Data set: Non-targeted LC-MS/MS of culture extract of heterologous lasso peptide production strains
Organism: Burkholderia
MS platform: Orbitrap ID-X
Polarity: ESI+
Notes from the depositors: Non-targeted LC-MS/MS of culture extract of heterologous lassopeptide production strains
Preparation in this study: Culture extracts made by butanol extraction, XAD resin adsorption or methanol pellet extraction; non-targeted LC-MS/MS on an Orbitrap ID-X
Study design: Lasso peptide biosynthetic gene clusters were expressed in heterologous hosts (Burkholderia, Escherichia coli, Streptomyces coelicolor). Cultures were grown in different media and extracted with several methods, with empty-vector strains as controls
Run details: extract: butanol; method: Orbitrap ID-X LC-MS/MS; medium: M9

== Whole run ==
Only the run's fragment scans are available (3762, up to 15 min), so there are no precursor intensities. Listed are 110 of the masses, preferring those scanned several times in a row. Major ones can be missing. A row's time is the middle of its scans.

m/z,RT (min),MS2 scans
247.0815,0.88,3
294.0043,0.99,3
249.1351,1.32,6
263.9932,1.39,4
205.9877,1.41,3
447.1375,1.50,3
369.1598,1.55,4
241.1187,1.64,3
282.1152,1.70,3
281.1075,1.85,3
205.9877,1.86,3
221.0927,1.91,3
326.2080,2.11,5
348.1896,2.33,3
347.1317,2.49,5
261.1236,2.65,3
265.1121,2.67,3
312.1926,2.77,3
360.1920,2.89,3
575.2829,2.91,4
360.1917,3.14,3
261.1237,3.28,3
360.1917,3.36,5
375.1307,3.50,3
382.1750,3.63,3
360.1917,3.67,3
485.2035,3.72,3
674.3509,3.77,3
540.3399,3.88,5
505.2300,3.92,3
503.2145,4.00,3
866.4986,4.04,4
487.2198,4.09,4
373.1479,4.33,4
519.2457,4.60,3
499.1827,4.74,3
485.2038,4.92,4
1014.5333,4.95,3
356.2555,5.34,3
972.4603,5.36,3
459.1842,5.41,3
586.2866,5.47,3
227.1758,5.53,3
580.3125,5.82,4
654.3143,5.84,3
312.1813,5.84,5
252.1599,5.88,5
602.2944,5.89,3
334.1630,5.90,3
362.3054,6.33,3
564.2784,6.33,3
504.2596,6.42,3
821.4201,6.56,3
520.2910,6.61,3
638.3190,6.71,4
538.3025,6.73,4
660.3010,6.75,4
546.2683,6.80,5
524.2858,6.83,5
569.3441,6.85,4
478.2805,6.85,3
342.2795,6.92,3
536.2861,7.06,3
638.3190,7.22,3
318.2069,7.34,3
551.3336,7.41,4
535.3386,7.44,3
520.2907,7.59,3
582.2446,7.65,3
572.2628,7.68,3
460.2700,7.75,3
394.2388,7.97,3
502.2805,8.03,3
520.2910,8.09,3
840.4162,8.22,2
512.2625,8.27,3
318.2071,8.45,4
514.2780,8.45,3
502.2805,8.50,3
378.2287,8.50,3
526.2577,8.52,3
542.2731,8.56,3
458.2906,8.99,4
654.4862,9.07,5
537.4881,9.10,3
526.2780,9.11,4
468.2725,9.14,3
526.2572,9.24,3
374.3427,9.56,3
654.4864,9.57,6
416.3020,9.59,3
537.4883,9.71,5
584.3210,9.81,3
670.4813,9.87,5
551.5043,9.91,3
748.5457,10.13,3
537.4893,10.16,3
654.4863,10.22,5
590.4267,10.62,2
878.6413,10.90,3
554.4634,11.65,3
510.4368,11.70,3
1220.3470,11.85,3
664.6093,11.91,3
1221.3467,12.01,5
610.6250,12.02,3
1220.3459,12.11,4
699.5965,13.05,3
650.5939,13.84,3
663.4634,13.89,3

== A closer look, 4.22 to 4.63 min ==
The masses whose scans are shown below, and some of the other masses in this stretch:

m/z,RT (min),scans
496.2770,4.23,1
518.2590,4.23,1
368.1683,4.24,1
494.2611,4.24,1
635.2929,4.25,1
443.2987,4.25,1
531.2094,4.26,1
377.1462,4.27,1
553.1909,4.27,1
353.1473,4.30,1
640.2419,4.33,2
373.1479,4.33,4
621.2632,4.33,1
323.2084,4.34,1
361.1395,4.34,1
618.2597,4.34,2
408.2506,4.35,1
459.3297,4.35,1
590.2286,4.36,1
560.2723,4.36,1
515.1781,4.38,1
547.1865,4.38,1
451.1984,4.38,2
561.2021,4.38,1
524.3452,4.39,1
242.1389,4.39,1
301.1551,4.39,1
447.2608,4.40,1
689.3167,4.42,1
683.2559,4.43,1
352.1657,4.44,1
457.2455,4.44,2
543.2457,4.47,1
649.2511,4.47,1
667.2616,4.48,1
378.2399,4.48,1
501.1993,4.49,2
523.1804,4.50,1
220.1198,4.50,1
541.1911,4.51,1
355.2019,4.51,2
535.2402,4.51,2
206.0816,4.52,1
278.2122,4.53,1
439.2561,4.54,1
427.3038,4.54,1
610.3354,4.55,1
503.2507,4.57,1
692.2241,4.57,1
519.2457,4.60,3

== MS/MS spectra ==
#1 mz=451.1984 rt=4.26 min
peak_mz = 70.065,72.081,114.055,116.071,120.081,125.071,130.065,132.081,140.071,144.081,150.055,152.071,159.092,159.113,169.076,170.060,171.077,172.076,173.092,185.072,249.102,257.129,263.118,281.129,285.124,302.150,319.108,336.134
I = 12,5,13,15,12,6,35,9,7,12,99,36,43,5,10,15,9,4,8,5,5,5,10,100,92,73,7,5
Ion C24H27N4O5+, likely [M+H]+ of C24H26N4O5; structure open.

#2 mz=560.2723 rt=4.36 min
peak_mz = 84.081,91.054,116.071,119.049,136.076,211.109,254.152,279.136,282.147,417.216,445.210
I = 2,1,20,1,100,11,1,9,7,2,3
Ion C27H38N5O8+, likely [M+H]+ of C27H37N5O8; structure open.

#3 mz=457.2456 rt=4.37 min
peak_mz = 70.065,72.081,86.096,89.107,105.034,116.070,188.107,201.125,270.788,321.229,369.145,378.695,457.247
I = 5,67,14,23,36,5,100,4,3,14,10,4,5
Ion C24H33N4O5+, likely [M+H]+ of C24H32N4O5; structure open. Likely class: Benzene and substituted derivatives.
Chance of each structure for C24H32N4O5 [M+H]+: NCCCCNC(=O)C(CCCCNC(=O)c1ccccc1)NC(=O)c1cccc(O)c1O (in silico) (16%) | not listed (84%)

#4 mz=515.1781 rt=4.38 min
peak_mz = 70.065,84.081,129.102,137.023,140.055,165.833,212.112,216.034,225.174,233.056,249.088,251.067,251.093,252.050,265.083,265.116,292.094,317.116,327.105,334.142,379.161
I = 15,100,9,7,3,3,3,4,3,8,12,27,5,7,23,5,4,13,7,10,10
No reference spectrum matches. Candidate ion formulas, none certain: C24H27N4O9+, score 0.10. Small ions: 129.102 C6H13N2O+, 84.081 C5H10N+, 70.065 C4H8N+. Often a marker: 84.081 (lysine or pipecolate immonium), 70.065 (proline immonium); isomers are possible.

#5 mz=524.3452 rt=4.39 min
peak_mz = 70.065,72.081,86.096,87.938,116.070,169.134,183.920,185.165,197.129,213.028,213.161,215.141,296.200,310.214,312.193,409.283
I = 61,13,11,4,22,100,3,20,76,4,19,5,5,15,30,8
Ion C26H46N5O6+, likely [M+H]+ of C26H45N5O6; structure open. Likely class: Polypeptides.
Chance of each structure for C26H45N5O6 [M+H]+: CC(C)CC(NC(=O)C(N)C(C)C)C(=O)N1CCCC1C(=O)NC(C(=O)N1CCCC1C(=O)O)C(C)C (57%) | CCC(C)C(NC(=O)C(N)C(C)C)C(=O)N1CCCC1C(=O)NC(C(=O)N1CCCC1C(=O)O)C(C)C (in silico) (3%) | not listed (40%)

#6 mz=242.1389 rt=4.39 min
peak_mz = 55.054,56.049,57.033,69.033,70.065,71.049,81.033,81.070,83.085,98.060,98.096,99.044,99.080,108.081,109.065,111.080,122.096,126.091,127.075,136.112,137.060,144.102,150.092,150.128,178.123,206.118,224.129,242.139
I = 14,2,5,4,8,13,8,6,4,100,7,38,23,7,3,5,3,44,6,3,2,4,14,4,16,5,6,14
Composition C12H20NO4+; not identified further.

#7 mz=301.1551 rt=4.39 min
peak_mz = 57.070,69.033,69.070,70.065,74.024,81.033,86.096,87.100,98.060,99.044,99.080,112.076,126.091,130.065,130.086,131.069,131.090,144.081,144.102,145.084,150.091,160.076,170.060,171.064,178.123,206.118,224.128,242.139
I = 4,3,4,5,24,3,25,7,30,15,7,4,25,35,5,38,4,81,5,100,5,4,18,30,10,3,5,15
Composition C17H21N2O3+; not identified further. This scan alone may not settle the call.

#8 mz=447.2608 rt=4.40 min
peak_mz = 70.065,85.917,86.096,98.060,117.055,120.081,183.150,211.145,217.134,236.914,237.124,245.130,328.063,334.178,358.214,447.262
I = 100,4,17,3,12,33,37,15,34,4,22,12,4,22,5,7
Ion C23H35N4O5+, likely [M+H]+ of C23H34N4O5; structure open. Likely class: Polypeptides.
Chance of each structure for C23H34N4O5 [M+H]+: CC(C)CC(NC(=O)C1CCCN1C(=O)C(N)Cc1ccccc1)C(=O)NC(C)C(=O)O (in silico) (15%) | CCC(C)C(NC(=O)C1CCCN1C(=O)C(N)Cc1ccccc1)C(=O)NC(C)C(=O)O (in silico) (5%) | not listed (80%)

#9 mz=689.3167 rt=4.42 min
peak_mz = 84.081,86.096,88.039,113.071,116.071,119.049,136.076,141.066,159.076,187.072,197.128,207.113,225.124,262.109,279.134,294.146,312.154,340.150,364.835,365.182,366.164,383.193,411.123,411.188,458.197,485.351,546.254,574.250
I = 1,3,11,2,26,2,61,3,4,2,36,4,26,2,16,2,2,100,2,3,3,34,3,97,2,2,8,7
Ion C32H45N6O11+, likely [M+H]+ of C32H44N6O11; structure open. Likely class: Polypeptides.

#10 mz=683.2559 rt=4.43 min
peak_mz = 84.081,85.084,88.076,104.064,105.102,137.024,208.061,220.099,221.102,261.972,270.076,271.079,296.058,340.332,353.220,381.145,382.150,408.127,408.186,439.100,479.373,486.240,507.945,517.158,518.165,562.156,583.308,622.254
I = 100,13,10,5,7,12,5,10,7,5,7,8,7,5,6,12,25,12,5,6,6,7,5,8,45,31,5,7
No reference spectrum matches. No confident formula. Small ions: 105.102 C4H13N2O+, 88.076 C4H10NO+, 84.081 C5H10N+. Often a marker: 84.081 (lysine or pipecolate immonium); isomers are possible.

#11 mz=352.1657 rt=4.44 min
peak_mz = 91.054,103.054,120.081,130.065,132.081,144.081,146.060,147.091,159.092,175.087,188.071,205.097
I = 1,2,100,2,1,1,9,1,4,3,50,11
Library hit: H-phe-trp-oh; C20H21N3O3; [M+H]+; NC(Cc1ccccc1)C(=O)NC(Cc1c[nH]c2ccccc12)C(=O)O. Belongs to Organic acids and derivatives / Carboxylic acids and derivatives.

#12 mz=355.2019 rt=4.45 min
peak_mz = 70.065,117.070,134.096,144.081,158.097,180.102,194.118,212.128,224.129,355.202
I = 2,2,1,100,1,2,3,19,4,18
Putatively Yohimbine (C21H26N2O3, [M+H]+): COC(=O)C1C(O)CCC2CN3CCc4c([nH]c5ccccc45)C3CC21. (Alkaloids and derivatives > Yohimbine alkaloids)

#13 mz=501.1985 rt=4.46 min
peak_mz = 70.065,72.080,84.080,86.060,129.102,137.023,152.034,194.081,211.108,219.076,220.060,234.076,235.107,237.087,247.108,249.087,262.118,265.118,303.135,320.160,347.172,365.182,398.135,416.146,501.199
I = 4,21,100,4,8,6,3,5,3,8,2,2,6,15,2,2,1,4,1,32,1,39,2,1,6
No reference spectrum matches. Candidate ion formulas, none certain: C24H29N4O8+, score 0.14. Small ions: 84.080 C5H10N+, 72.080 C4H10N+. Often a marker: 84.080 (lysine or pipecolate immonium); isomers are possible.

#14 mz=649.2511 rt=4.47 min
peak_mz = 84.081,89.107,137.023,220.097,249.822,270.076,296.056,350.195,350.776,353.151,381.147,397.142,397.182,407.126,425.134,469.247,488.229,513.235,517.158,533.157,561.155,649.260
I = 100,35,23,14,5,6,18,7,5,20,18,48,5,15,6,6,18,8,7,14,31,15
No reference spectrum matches. No confident formula. Small ions: 89.107 C4H13N2+, 84.081 C5H10N+. Often a marker: 84.081 (lysine or pipecolate immonium); isomers are possible.

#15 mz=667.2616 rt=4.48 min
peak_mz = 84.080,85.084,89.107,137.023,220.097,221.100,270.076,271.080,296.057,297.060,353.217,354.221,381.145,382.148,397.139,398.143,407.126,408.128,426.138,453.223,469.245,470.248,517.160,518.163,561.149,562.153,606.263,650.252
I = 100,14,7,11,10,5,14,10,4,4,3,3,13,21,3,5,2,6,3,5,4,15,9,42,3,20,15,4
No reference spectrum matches. No confident formula. Small ions: 89.107 C4H13N2+, 84.080 C5H10N+. Often a marker: 84.080 (lysine or pipecolate immonium); isomers are possible.

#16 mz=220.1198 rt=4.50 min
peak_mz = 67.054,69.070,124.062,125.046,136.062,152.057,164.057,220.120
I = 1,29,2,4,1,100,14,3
Composition C10H14N5O+; not identified further.

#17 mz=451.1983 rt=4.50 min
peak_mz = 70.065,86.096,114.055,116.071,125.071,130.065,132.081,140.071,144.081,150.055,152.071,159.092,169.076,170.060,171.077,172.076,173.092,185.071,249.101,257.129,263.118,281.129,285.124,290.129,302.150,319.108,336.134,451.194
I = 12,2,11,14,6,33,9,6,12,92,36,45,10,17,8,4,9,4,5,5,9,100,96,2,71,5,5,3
Ion C24H27N4O5+, likely [M+H]+ of C24H26N4O5; structure open.

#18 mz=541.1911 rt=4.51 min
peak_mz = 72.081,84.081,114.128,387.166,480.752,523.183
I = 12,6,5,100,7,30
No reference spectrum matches. No confident formula. Small ions: 84.081 C5H10N+, 72.081 C4H10N+.

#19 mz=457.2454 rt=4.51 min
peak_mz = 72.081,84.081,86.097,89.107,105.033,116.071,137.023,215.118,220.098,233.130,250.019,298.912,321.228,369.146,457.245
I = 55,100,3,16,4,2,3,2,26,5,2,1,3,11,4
Ion C24H33N4O5+, likely [M+H]+ of C24H32N4O5; structure open. Likely class: Benzene and substituted derivatives.

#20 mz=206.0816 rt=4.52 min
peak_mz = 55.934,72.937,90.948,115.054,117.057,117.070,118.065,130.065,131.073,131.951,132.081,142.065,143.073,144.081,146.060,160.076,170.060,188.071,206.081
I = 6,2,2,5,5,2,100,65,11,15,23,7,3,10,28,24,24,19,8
Neutral formula C11H11NO3 ([M+H]+); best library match Indolelactic acid, SMILES O=C(O)C(O)Cc1c[nH]c2ccccc12. Compound class: Organoheterocyclic compounds / Indoles and derivatives.

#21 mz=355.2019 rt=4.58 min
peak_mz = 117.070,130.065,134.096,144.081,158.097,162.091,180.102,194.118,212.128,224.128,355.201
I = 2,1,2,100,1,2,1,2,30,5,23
Level 2: Yohimbine | C21H26N2O3 | [M+H]+ | C1C2CCC(O)C(C(=O)OC)C2CC2c3[nH]c4ccccc4c3CCN12. Belongs to Alkaloids and derivatives > Yohimbine alkaloids.

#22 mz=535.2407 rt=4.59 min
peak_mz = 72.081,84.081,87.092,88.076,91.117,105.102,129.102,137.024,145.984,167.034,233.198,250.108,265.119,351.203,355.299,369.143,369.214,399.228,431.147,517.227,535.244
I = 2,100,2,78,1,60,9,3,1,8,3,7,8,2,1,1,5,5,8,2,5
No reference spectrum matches. Candidate ion formulas, none certain: C25H35N4O9+, score 0.31. Small ions: 129.102 C6H13N2O+, 105.102 C4H13N2O+, 88.076 C4H10NO+, 84.081 C5H10N+. Often a marker: 84.081 (lysine or pipecolate immonium); isomers are possible.

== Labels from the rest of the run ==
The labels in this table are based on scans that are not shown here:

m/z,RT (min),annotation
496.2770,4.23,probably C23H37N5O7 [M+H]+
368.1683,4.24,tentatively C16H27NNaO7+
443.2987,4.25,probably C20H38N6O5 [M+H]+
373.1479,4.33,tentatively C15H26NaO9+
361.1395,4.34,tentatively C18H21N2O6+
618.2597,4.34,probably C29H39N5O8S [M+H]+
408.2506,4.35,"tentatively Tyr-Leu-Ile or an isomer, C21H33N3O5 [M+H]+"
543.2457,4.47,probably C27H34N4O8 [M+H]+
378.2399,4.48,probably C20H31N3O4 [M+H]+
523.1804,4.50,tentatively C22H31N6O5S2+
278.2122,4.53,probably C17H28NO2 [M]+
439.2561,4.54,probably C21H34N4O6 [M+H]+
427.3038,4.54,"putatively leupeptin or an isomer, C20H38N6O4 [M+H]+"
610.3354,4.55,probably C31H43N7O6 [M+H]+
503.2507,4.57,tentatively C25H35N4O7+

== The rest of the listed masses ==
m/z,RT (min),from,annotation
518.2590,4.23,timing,probably [M+Na]+ of the molecule that gives 496.2770 (C23H37N5O7)
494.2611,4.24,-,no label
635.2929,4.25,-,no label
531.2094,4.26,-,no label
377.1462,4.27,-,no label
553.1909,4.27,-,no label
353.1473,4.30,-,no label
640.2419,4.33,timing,probably [M+Na]+ of the molecule that gives 618.2597 (C29H39N5O8S)
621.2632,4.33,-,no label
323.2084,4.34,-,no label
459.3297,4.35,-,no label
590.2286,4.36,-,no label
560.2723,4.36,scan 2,probably C27H37N5O8 [M+H]+
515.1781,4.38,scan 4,no label
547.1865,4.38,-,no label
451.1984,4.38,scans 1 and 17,probably C24H26N4O5 [M+H]+
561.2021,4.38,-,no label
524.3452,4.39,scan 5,probably C26H45N5O6 [M+H]+
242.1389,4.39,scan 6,C12H20NO4+
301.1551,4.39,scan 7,probably C17H21N2O3+
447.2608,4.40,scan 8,probably C23H34N4O5 [M+H]+
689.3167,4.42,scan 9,probably C32H44N6O11 [M+H]+
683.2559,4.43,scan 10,no label
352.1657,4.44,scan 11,"putatively H-phe-trp-oh, C20H21N3O3 [M+H]+"
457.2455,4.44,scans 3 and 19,probably C24H32N4O5 [M+H]+
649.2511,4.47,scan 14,no label
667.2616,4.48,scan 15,no label
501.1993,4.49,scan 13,no label
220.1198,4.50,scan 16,C10H14N5O+
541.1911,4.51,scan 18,no label
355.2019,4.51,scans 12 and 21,"putatively Yohimbine, C21H26N2O3 [M+H]+"
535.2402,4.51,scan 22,no label
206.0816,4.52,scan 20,"putatively Indolelactic acid, C11H11NO3 [M+H]+"
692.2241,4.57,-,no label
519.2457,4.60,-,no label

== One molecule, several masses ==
- At 4.23 min, 2 masses probably come from one molecule, C23H37N5O7: 496.2770 [M+H]+ and 518.2590 [M+Na]+.
- At 4.34 min, 2 masses probably come from one molecule, C29H39N5O8S: 618.2597 [M+H]+ and 640.2419 [M+Na]+.